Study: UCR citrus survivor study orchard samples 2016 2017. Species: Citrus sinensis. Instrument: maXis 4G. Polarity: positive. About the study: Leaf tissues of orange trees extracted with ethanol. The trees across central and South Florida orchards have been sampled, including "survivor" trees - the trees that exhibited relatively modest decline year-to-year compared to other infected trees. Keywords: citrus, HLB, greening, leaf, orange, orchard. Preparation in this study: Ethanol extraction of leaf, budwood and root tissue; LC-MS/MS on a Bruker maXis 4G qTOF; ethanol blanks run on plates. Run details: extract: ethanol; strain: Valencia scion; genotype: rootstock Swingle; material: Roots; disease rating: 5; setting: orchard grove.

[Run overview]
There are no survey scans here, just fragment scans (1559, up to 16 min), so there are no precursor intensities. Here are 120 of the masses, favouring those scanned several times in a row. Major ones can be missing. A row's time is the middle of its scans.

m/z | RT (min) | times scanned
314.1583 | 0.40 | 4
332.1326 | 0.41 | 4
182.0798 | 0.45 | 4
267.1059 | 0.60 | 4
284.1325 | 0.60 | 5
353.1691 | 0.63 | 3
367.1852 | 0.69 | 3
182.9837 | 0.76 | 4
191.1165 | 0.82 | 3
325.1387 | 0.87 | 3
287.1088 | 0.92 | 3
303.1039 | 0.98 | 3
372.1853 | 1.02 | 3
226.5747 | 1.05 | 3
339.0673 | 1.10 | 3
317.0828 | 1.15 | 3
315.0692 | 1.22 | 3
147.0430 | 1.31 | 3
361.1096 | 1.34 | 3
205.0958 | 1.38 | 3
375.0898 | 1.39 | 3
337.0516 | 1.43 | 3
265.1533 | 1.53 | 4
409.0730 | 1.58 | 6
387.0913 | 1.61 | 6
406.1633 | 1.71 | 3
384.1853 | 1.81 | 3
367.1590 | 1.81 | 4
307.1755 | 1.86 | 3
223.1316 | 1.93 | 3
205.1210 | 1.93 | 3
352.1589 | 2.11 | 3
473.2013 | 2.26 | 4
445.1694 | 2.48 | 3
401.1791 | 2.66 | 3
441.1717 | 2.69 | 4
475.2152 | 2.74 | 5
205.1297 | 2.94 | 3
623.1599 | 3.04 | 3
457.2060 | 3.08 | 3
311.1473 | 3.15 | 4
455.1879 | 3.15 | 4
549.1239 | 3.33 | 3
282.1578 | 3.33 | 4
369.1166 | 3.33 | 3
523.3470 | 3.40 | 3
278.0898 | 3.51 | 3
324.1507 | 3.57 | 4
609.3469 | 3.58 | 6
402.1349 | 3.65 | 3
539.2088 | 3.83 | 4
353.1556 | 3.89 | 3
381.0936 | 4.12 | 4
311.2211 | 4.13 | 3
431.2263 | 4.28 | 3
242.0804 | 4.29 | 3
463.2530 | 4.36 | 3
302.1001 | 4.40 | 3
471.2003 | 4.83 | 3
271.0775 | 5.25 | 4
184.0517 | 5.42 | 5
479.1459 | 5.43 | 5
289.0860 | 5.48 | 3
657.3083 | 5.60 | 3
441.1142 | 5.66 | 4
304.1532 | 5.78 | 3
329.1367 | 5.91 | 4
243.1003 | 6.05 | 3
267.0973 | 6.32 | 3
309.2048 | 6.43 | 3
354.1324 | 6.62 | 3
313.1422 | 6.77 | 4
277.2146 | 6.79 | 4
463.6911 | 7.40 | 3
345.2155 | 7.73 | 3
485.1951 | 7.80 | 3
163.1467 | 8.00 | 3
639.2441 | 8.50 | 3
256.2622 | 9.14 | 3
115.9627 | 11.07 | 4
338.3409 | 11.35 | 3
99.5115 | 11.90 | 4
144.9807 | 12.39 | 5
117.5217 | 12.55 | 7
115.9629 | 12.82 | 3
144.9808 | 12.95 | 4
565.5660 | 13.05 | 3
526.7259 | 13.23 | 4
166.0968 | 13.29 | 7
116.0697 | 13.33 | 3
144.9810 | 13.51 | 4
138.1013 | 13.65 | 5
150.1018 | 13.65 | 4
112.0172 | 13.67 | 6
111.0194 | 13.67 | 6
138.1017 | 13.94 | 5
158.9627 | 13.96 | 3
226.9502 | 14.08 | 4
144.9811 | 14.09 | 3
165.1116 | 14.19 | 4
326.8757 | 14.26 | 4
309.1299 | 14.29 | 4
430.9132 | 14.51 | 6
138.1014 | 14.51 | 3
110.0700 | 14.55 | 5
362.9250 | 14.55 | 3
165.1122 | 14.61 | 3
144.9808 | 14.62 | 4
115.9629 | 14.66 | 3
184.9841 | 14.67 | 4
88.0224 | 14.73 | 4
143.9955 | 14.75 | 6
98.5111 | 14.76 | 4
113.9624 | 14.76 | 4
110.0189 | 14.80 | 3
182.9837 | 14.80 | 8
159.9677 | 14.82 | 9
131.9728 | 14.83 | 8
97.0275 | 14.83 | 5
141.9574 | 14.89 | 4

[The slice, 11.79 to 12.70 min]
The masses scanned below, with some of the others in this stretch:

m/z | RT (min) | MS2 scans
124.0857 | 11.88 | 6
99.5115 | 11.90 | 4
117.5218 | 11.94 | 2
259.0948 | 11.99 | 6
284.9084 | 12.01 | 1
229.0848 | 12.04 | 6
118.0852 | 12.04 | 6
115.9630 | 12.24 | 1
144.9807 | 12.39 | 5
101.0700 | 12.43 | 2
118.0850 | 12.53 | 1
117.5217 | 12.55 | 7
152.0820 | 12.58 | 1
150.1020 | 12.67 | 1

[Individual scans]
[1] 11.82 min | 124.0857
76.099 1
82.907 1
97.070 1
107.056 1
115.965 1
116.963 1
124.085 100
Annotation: Composition C6H10N3+; not identified further. A better scan would help confirm this.

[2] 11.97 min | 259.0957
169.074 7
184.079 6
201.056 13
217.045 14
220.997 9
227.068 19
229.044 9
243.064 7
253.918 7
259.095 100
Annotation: Best ion formula, uncertain: C15H15O4+.

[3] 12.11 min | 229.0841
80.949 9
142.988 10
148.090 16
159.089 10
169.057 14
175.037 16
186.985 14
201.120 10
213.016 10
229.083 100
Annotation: Composition C14H13O3+; not identified further. A better scan would help confirm this.

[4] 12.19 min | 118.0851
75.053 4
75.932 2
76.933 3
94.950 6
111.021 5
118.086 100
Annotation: Best ion formula, uncertain: C5H12NO2+.

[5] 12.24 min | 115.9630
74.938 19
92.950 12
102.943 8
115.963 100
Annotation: Likely inorganic or metal-containing ion. A better scan would help confirm this.

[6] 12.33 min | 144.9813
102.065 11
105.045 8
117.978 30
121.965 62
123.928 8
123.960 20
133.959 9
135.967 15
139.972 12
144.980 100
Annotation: Likely inorganic or metal-containing ion.

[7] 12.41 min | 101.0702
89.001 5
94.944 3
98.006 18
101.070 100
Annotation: Best ion formula, uncertain: C4H9N2O+. A better scan would help confirm this.

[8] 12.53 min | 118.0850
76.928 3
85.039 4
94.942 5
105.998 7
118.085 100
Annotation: Best ion formula, uncertain: C5H12NO2+.

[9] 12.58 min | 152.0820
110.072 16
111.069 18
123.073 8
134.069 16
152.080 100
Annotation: Best ion formula, uncertain: C7H10N3O+.
Peaks:
134.069 C7H8N3+
152.080 C7H10N3O+ precursor

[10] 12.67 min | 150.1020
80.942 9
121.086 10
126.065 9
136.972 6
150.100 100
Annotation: Best ion formula, uncertain: C8H12N3+. A better scan would help confirm this.

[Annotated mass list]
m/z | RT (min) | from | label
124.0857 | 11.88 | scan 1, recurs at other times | probably C6H10N3+ (perhaps background, or a peak's tail)
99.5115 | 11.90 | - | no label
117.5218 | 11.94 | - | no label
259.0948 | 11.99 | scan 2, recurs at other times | tentatively C15H15O4+ (perhaps background, or a peak's tail)
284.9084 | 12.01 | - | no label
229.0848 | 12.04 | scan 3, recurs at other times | probably C14H13O3+ (perhaps background, or a peak's tail)
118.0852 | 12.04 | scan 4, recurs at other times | tentatively C5H12NO2+ (perhaps background, or a peak's tail)
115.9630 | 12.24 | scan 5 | probably an inorganic or metal-containing ion
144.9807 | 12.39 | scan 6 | probably an inorganic or metal-containing ion
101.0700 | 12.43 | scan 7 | tentatively C4H9N2O+
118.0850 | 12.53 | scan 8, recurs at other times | tentatively C5H12NO2+ (perhaps background, or a peak's tail)
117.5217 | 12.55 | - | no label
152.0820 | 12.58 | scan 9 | tentatively C7H10N3O+
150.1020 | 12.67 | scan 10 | tentatively C8H12N3+